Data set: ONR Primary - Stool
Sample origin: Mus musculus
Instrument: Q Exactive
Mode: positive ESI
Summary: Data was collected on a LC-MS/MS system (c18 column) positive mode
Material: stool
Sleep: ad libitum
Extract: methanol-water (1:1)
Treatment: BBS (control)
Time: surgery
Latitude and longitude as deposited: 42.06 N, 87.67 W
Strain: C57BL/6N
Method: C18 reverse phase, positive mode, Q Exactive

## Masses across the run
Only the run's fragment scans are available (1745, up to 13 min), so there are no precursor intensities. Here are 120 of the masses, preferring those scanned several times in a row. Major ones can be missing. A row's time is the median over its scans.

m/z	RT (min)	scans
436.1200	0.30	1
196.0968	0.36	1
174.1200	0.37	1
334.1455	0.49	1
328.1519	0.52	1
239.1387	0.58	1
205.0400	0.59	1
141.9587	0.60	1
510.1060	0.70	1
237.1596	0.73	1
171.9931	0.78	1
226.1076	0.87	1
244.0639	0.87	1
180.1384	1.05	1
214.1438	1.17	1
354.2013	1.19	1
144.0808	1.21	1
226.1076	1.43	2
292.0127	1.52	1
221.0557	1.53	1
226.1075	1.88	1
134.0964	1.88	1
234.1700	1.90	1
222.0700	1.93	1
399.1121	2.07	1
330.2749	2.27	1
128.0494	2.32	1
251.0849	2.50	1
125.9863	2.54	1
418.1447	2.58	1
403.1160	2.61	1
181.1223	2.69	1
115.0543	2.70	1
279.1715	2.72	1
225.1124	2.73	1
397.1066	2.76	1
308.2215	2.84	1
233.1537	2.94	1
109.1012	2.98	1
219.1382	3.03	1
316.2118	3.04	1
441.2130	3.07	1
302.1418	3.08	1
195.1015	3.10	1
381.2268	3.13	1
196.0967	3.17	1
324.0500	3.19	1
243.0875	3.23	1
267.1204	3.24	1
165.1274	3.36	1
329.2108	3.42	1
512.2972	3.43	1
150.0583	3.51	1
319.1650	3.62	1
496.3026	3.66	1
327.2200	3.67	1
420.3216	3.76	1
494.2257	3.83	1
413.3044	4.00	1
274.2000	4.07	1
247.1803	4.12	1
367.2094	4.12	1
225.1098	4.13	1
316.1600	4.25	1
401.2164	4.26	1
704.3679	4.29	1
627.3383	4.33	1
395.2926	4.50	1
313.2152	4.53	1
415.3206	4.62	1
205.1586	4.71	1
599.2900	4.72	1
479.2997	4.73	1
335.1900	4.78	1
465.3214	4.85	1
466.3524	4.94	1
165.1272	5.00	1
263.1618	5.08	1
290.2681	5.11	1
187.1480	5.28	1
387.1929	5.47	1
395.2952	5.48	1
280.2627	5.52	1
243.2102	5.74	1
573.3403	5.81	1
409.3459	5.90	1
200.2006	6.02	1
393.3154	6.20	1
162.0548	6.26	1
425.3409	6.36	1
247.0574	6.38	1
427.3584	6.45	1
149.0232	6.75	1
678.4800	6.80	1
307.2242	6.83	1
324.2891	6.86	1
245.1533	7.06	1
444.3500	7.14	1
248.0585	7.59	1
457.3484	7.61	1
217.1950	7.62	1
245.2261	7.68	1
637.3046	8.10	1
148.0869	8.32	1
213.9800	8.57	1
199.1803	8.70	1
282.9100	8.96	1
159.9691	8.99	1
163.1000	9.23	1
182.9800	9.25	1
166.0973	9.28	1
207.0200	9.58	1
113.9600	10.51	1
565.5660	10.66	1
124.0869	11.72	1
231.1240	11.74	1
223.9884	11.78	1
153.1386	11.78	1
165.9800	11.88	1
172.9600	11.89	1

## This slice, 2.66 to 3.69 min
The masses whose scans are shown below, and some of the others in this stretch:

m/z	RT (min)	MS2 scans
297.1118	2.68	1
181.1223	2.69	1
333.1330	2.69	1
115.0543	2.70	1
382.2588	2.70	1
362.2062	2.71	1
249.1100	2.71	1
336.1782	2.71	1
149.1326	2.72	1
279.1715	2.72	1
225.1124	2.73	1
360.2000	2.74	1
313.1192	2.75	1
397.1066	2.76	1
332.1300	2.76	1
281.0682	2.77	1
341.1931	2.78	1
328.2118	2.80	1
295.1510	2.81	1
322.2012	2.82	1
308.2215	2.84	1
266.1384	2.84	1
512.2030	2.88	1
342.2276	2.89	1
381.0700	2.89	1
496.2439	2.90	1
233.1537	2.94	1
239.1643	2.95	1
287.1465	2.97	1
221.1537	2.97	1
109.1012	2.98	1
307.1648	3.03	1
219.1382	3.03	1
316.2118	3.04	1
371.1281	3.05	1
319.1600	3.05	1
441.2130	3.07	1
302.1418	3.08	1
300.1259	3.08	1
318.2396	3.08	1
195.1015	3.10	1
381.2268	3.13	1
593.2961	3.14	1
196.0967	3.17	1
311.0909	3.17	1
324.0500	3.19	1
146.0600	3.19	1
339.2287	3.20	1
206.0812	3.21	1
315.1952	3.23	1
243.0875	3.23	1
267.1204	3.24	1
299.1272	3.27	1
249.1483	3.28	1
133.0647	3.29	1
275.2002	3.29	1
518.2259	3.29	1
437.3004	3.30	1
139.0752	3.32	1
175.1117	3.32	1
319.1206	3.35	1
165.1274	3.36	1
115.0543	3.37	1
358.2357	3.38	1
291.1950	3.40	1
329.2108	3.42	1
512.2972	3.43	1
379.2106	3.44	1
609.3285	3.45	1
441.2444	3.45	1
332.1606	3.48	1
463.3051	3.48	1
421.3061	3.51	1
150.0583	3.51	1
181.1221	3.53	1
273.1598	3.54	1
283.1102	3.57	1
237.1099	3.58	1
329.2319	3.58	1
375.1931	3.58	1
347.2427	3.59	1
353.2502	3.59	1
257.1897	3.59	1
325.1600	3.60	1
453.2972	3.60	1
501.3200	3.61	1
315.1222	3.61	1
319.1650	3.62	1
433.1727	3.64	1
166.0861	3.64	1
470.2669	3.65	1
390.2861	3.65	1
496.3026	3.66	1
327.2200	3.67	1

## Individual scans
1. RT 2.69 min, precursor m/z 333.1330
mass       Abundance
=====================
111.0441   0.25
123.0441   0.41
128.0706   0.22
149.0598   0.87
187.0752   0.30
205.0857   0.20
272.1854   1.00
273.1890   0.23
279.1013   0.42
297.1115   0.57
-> Tentative composition C18H21O6+.
Annotated peaks:
  111.0441 C6H7O2+
  123.0441 C7H7O2+
  149.0598 C9H9O2+
  187.0752 C12H11O2+
  205.0857 C12H13O3+
  279.1013 C18H15O3+ loss of 3 H2O
  297.1115 C18H17O4+ loss of 2 H2O

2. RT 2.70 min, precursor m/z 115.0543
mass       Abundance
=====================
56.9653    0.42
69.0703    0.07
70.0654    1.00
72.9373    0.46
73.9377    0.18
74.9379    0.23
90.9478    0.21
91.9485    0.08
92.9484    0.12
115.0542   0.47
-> No confident formula. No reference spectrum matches.

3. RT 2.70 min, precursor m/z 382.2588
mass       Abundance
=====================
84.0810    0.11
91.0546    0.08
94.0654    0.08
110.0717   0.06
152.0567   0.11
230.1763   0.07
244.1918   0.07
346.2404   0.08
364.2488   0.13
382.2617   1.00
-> Precursor loses H2O to 364.2488. By mass alone: 94.0654 C6H8N+, 91.0546 C7H7+, 84.0810 C5H10N+. No confident formula. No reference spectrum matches.

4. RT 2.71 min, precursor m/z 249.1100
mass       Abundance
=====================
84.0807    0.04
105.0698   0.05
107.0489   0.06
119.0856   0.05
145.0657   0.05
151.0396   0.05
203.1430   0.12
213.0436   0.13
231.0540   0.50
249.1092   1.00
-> Tentative composition C12H18NaO4+. This ion alone may not settle the call.

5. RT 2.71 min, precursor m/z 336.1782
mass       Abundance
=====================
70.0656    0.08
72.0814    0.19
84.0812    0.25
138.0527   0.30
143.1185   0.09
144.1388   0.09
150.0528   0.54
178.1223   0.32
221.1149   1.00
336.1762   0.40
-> Tentative composition C16H27NNaO5+.
Annotated peaks:
  70.0656 C4H8N+
  72.0814 C4H10N+
  84.0812 C5H10N+
  138.0527 C5H9NNaO2+
  144.1388 C8H18NO+
  150.0528 C6H9NNaO2+
  178.1223 C11H16NO+
  221.1149 C11H18NaO3+
  336.1762 C16H27NNaO5+ (precursor)

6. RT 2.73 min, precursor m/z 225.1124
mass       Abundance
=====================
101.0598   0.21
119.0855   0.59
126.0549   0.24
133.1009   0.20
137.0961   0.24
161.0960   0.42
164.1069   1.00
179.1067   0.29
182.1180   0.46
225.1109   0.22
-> Precursor loses CH2O2 to 179.1067, CH2O2 + H2O to 161.0960. By mass alone: 164.1069 C10H14NO+, 137.0961 C9H13O+, 133.1009 C10H13+, 119.0855 C9H11+, 101.0598 C5H9O2+. No confident formula. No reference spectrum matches.

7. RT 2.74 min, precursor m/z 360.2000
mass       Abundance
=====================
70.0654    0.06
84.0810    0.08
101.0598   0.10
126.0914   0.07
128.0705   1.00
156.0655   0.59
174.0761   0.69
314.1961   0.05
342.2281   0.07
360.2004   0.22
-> Ion C17H30NO7+, likely [M+H]+ of C17H29NO7; structure open. Likely class: Carboxylic acids and derivatives.
Annotated peaks:
  70.0654 C4H8N+
  84.0810 C5H10N+
  101.0598 C5H9O2+
  126.0914 C7H12NO+
  128.0705 C6H10NO2+
  156.0655 C7H10NO3+
  174.0761 C7H12NO4+
  314.1961 C16H28NO5+ loss of CH2O2
  360.2004 C17H30NO7+ (precursor)

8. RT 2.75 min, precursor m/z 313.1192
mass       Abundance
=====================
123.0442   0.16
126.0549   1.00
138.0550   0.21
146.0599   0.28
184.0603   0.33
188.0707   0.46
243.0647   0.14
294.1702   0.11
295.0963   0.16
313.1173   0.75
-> Ion C17H17N2O4+, likely [M+H]+ of C17H16N2O4; structure open.
Ranked candidates for C17H16N2O4 [M+H]+:
  Calipyridone C, Cc1cc(O)cc(=O)n1C(Cc1c[nH]c2ccccc12)C(=O)O, p=18%
  2-(2,6-dihydroxyanilino)-3-(1H-indol-3-yl)propanoic acid, O=C(O)C(Cc1c[nH]c2ccccc12)Nc1c(O)cccc1O, p=6%
  Cc1ccc(C(=O)NC(Cc2c[nH]c3ccccc23)C(=O)O)o1, p=5%
  none of these, p=71%
Annotated peaks:
  123.0442 C7H7O2+
  126.0549 C6H8NO2+
  138.0550 C7H8NO2+
  146.0599 C9H8NO+
  184.0603 C8H10NO4+
  188.0707 C11H10NO2+
  243.0647 C14H11O4+ loss of C3H6N2
  313.1173 C17H17N2O4+ (precursor)

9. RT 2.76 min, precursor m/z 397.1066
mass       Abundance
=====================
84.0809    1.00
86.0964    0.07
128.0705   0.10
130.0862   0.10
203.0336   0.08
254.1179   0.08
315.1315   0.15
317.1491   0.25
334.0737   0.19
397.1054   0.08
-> Precursor loses SO3 to 317.1491. By mass alone: 130.0862 C6H12NO2+, 128.0705 C6H10NO2+, 86.0964 C5H12N+, 84.0809 C5H10N+. Candidate ion formulas, none certain: C17H21N2O7S+, score 0.27. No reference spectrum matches.

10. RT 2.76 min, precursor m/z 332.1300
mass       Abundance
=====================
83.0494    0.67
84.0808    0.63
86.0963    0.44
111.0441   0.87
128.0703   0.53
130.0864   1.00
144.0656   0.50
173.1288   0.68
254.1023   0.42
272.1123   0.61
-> By mass alone: 144.0656 C6H10NO3+, 130.0864 C6H12NO2+, 111.0441 C6H7O2+, 86.0963 C5H12N+, 84.0808 C5H10N+, 83.0494 C5H7O+. No confident formula. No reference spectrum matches.

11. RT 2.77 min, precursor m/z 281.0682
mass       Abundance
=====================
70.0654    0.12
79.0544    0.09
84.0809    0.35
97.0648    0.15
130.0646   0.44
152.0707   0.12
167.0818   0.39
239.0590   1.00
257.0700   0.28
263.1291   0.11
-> Precursor loses C2H2O to 239.0590. By mass alone: 167.0818 C8H11N2O2+, 152.0707 C8H10NO2+, 130.0646 C9H8N+, 97.0648 C6H9O+, 84.0809 C5H10N+, 79.0544 C6H7+, 70.0654 C4H8N+. Candidate ion formulas, none certain: C13H14ClN2O3+, score 0.09. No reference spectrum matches.

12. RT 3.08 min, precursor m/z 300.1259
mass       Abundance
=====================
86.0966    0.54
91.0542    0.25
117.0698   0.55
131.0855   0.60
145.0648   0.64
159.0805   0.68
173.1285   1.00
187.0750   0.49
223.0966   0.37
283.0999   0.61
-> The ion is C14H22NO4S+.
Annotated peaks:
  91.0542 C7H7+
  117.0698 C9H9+
  131.0855 C10H11+
  145.0648 C10H9O+
  159.0805 C11H11O+
  187.0750 C12H11O2+
  223.0966 C12H15O4+ loss of C2H7NS
  283.0999 C14H19O4S+ loss of NH3

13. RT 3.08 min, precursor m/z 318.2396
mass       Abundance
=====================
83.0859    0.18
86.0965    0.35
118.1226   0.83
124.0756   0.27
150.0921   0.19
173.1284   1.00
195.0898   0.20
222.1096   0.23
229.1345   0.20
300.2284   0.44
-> Precursor loses H2O to 300.2284. By mass alone: 173.1284 C8H17N2O2+, 124.0756 C7H10NO+, 118.1226 C6H16NO+, 86.0965 C5H12N+, 83.0859 C6H11+. Candidate ion formulas, none certain: C15H32N3O4+, score 0.32. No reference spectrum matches.

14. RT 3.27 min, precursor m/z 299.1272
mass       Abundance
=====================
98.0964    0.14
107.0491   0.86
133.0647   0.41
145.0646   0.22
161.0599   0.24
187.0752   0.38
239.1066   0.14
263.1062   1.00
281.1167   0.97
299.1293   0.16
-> Likely Enterolactone, O=C1OCC(Cc2cccc(O)c2)C1Cc1cccc(O)c1 (C18H18O4, [M+H]+).
Ranked candidates for C18H18O4 [M+H]+:
  Enterolactone, O=C1OCC(Cc2cccc(O)c2)C1Cc1cccc(O)c1, p=86%
  none of these, p=14%
Annotated peaks:
  107.0491 C7H7O+ (piece *Cc1cccc(O)c1)
  133.0647 C9H9O+
  145.0646 C10H9O+
  161.0599 C10H9O2+
  187.0752 C12H11O2+
  239.1066 C16H15O2+ loss of C2H4O2
  263.1062 C18H15O2+ loss of 2 H2O
  281.1167 C18H17O3+ loss of H2O
  299.1293 C18H19O4+ (precursor)

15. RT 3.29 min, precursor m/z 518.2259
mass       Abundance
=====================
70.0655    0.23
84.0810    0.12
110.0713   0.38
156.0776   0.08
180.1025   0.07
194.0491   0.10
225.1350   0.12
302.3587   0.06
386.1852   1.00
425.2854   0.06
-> Precursor loses C5H8O4 to 386.1852. By mass alone: 110.0713 C5H8N3+, 84.0810 C5H10N+, 70.0655 C4H8N+. No confident formula. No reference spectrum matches.

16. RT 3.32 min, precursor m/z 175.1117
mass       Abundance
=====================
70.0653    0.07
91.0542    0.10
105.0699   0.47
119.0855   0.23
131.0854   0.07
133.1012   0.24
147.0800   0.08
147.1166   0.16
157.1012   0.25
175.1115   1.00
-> Precursor loses H2O to 157.1012, CO to 147.1166, C2H4 to 147.0800, C2H2O to 133.1012. By mass alone: 157.1012 C12H13+, 147.1166 C11H15+, 133.1012 C10H13+, 131.0854 C10H11+, 119.0855 C9H11+, 105.0699 C8H9+, 91.0542 C7H7+. No confident formula. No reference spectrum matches.

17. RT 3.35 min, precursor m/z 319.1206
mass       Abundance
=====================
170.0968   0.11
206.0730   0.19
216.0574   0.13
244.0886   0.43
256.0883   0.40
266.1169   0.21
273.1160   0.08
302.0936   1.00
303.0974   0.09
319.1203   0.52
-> Reads as metal adduct ion.

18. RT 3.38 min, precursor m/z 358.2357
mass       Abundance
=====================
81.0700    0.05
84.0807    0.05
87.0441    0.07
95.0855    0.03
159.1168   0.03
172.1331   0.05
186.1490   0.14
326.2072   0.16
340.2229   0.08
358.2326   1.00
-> By mass alone: 172.1331 C9H18NO2+, 159.1168 C12H15+, 95.0855 C7H11+, 87.0441 C4H7O2+, 84.0807 C5H10N+, 81.0700 C6H9+. No confident formula. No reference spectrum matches.

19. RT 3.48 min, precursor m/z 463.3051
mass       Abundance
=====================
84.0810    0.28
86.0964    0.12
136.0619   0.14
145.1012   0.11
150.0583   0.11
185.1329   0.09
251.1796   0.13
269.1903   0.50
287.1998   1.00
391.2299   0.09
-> By mass alone: 145.1012 C11H13+, 136.0619 C5H6N5+, 86.0964 C5H12N+, 84.0810 C5H10N+. No confident formula. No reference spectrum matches.

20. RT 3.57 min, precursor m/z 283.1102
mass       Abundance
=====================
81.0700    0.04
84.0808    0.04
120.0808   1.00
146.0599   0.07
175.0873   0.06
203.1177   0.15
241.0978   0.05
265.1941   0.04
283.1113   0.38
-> By mass alone: 120.0808 C8H10N+. Candidate ion formulas, none certain: C13H19N2O3S+, score 0.17. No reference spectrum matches.

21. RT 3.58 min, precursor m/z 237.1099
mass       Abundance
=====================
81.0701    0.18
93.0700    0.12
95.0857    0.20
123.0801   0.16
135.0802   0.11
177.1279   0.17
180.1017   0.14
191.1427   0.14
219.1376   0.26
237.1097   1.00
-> Tentative composition C11H18NaO4+.
Annotated peaks:
  81.0701 C6H9+
  93.0700 C7H9+
  95.0857 C7H11+
  123.0801 C8H11O+
  135.0802 C9H11O+
  237.1097 C11H18NaO4+ (precursor)

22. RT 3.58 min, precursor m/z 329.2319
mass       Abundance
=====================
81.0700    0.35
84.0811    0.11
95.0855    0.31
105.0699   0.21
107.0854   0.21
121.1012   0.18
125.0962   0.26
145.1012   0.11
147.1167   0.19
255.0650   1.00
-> By mass alone: 125.0962 C8H13O+, 121.1012 C9H13+, 107.0854 C8H11+, 105.0699 C8H9+, 95.0855 C7H11+, 84.0811 C5H10N+, 81.0700 C6H9+. No confident formula. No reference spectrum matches.

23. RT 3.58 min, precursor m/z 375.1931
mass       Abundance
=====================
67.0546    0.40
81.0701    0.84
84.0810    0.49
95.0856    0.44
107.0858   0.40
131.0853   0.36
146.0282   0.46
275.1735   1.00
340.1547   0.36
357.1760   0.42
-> By mass alone: 131.0853 C10H11+, 107.0858 C8H11+, 95.0856 C7H11+, 84.0810 C5H10N+, 81.0701 C6H9+, 67.0546 C5H7+. No confident formula. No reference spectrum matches.

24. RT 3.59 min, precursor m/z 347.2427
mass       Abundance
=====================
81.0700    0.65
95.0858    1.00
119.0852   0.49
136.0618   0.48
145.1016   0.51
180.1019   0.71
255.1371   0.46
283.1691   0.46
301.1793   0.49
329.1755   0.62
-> Candidate ion formulas, none certain: C19H31N4O2+, score 0.55. Top candidate: [M+H]+ of C19H30N4O2. Under C19H31N4O2+: fragment formulas: 180.1019 C10H14NO2+, 145.1016 C11H13+, 119.0852 C9H11+, 95.0858 C7H11+, 81.0700 C6H9+. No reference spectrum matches.

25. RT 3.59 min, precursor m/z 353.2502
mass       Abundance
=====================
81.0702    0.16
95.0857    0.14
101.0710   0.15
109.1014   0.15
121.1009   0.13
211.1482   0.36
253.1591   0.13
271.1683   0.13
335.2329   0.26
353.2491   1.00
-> By mass alone: 121.1009 C9H13+, 109.1014 C8H13+, 101.0710 C4H9N2O+, 95.0857 C7H11+, 81.0702 C6H9+. No confident formula. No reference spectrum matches.

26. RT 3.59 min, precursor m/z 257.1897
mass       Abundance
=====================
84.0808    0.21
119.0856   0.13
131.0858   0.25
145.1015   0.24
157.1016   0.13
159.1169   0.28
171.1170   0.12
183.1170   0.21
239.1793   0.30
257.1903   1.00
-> Precursor loses H2O to 239.1793. By mass alone: 171.1170 C13H15+, 159.1169 C12H15+, 157.1016 C12H13+, 145.1015 C11H13+, 131.0858 C10H11+, 119.0856 C9H11+. No confident formula. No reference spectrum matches.

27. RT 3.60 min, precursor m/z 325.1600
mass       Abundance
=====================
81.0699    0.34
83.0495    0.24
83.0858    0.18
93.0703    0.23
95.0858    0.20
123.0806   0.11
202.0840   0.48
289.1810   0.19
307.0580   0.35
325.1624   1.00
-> By mass alone: 123.0806 C8H11O+, 95.0858 C7H11+, 93.0703 C7H9+, 83.0858 C6H11+, 83.0495 C5H7O+, 81.0699 C6H9+. No confident formula. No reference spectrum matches.

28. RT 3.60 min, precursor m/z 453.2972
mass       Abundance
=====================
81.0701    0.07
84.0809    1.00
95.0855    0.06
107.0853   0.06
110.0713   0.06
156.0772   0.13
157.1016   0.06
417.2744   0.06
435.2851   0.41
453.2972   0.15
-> Tentative composition C24H41N2O6+. This scan alone may not settle the call.
Annotated peaks:
  81.0701 C6H9+
  84.0809 C5H10N+
  95.0855 C7H11+
  107.0853 C8H11+
  157.1016 C12H13+
  417.2744 C24H37N2O4+ loss of 2 H2O
  435.2851 C24H39N2O5+ loss of H2O
  453.2972 C24H41N2O6+ (precursor)

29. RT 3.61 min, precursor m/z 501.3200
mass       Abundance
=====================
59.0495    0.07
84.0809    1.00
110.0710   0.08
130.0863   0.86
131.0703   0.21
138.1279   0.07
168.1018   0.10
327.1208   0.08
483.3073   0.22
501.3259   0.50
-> By mass alone: 138.1279 C9H16N+, 131.0703 C6H11O3+, 130.0863 C6H12NO2+, 110.0710 C5H8N3+, 84.0809 C5H10N+, 59.0495 C3H7O+. No confident formula. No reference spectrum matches.

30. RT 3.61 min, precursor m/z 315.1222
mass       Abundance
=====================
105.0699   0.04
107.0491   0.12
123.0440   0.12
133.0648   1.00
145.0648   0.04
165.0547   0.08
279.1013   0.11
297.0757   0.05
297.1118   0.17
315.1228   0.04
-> Ion C18H19O5+, likely [M+H]+ of C18H18O5; structure open. Likely class: Furanoid lignans.
Ranked candidates for C18H18O5 [M+H]+:
  5-Hydroxyenterolactone, O=C1OCC(Cc2cccc(O)c2)C1Cc1cc(O)cc(O)c1, p=26%
  4'-Hydroxyenterolactone, O=C1OCC(Cc2ccc(O)c(O)c2)C1Cc1cccc(O)c1, p=10%
  4-Hydroxyenterolactone, O=C1OCC(Cc2cccc(O)c2)C1Cc1ccc(O)c(O)c1, p=8%
  6'-Hydroxyenterolactone, O=C1OCC(Cc2cc(O)ccc2O)C1Cc1cccc(O)c1, p=4%
  6-Hydroxyenterolactone, O=C1OCC(Cc2cccc(O)c2)C1Cc1cc(O)ccc1O, p=4%
  none of these, p=48%
Annotated peaks:
  105.0699 C8H9+
  107.0491 C7H7O+
  123.0440 C7H7O2+
  133.0648 C9H9O+
  145.0648 C10H9O+
  165.0547 C9H9O3+
  279.1013 C18H15O3+ loss of 2 H2O
  297.1118 C18H17O4+ loss of H2O
  315.1228 C18H19O5+ (precursor)

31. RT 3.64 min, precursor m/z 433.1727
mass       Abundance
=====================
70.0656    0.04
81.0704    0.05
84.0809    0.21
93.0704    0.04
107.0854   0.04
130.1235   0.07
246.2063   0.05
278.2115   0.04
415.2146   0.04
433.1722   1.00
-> Tentatively COc1cc(C=CC(=O)NCCCCNC(=O)C=Cc2ccc(O)cc2)ccc1O (C23H26N2O5, [M+Na]+). This ion alone may not settle the call.
Annotated peaks:
  70.0656 C4H8N+
  81.0704 C6H9+
  84.0809 C5H10N+
  93.0704 C7H9+
  107.0854 C8H11+
  130.1235 C7H16NO+
  433.1722 C23H26N2NaO5+ (precursor)

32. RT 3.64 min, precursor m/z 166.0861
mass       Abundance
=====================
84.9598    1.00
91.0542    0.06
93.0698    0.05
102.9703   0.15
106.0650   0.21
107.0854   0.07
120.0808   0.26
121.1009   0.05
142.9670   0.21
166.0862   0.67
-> Ion C9H12NO2+, likely [M+H]+ of C9H11NO2; structure open. Much of the strong signal is not assigned to this ion.

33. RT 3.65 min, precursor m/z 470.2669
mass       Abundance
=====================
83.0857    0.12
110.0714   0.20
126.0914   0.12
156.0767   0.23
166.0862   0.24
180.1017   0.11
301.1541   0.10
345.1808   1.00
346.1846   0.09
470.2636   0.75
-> By mass alone: 156.0767 C6H10N3O2+, 126.0914 C7H12NO+, 110.0714 C5H8N3+, 83.0857 C6H11+. No confident formula. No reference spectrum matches.

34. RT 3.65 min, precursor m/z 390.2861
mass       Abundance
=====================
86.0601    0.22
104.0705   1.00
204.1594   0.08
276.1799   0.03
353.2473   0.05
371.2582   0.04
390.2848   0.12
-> By mass alone: 104.0705 C4H10NO2+, 86.0601 C4H8NO+. Candidate ion formulas, none certain: C20H40NO6+, score 0.28. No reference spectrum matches.

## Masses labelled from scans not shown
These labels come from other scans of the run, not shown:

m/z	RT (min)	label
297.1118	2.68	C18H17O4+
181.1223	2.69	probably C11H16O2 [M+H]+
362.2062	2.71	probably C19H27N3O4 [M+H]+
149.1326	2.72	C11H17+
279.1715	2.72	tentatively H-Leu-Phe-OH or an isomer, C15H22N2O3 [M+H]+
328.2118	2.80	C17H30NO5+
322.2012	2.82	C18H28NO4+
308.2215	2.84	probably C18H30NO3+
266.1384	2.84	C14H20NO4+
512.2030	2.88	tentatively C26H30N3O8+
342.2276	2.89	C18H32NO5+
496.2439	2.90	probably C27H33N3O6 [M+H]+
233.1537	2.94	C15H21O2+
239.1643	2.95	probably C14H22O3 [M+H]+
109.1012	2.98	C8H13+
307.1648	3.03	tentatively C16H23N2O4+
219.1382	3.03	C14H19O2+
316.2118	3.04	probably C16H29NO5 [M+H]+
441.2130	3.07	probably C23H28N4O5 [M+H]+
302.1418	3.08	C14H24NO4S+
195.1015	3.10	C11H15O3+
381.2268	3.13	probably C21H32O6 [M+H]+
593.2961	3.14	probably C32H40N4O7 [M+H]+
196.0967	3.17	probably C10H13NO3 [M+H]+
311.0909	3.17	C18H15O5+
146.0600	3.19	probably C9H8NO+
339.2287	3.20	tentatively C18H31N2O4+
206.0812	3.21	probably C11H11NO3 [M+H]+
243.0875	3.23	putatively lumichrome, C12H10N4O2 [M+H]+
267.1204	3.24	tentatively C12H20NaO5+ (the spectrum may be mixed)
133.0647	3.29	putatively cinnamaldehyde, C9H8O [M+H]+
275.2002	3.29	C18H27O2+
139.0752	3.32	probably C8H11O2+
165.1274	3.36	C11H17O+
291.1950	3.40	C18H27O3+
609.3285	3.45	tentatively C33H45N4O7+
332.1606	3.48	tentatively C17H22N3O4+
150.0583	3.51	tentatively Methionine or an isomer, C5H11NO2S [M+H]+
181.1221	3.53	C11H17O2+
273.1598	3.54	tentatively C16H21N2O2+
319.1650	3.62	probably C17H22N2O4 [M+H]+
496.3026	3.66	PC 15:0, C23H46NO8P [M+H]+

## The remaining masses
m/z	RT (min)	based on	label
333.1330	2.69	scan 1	tentatively C18H21O6+
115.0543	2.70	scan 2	unknown
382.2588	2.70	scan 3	unknown
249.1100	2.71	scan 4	tentatively C12H18NaO4+
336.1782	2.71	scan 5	tentatively C16H27NNaO5+
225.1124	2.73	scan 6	unknown
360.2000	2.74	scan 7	probably C17H29NO7 [M+H]+
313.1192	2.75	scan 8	probably C17H16N2O4 [M+H]+
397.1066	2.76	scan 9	unknown
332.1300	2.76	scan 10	unknown
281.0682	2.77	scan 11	unknown
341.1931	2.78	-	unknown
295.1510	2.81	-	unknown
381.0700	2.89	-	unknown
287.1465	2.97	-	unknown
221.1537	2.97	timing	probably [M+H-H2O]+ of the molecule that gives 239.1643 (C14H22O3)
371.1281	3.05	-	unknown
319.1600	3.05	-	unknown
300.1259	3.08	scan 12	C14H22NO4S+
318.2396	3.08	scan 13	unknown
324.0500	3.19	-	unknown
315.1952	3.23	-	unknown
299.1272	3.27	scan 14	likely Enterolactone, C18H18O4 [M+H]+
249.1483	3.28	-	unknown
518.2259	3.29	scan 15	unknown
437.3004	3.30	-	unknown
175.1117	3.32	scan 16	unknown
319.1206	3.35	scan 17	probably a metal adduct ion
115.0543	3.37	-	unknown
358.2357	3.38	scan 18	unknown
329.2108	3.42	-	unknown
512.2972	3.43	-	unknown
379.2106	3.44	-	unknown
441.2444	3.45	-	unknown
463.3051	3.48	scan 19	unknown
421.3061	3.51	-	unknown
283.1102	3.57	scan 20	unknown
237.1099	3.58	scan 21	tentatively C11H18NaO4+
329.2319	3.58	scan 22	unknown
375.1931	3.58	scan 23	unknown
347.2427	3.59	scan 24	unknown
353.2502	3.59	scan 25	unknown
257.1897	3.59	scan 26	unknown
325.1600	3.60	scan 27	unknown
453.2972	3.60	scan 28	tentatively C24H41N2O6+
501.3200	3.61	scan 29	unknown
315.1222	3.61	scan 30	probably C18H18O5 [M+H]+
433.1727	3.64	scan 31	tentatively COc1cc(C=CC(=O)NCCCCNC(=O)C=Cc2ccc(O)cc2)ccc1O, C23H26N2O5 [M+Na]+
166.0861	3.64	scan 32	probably C9H11NO2 [M+H]+ (the spectrum may be mixed)
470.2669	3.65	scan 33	unknown
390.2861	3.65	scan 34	unknown
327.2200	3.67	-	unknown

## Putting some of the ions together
- At 2.95 min, 2 masses probably come from one molecule, C14H22O3: 239.1643 [M+H]+ and 221.1537 [M+H-H2O]+.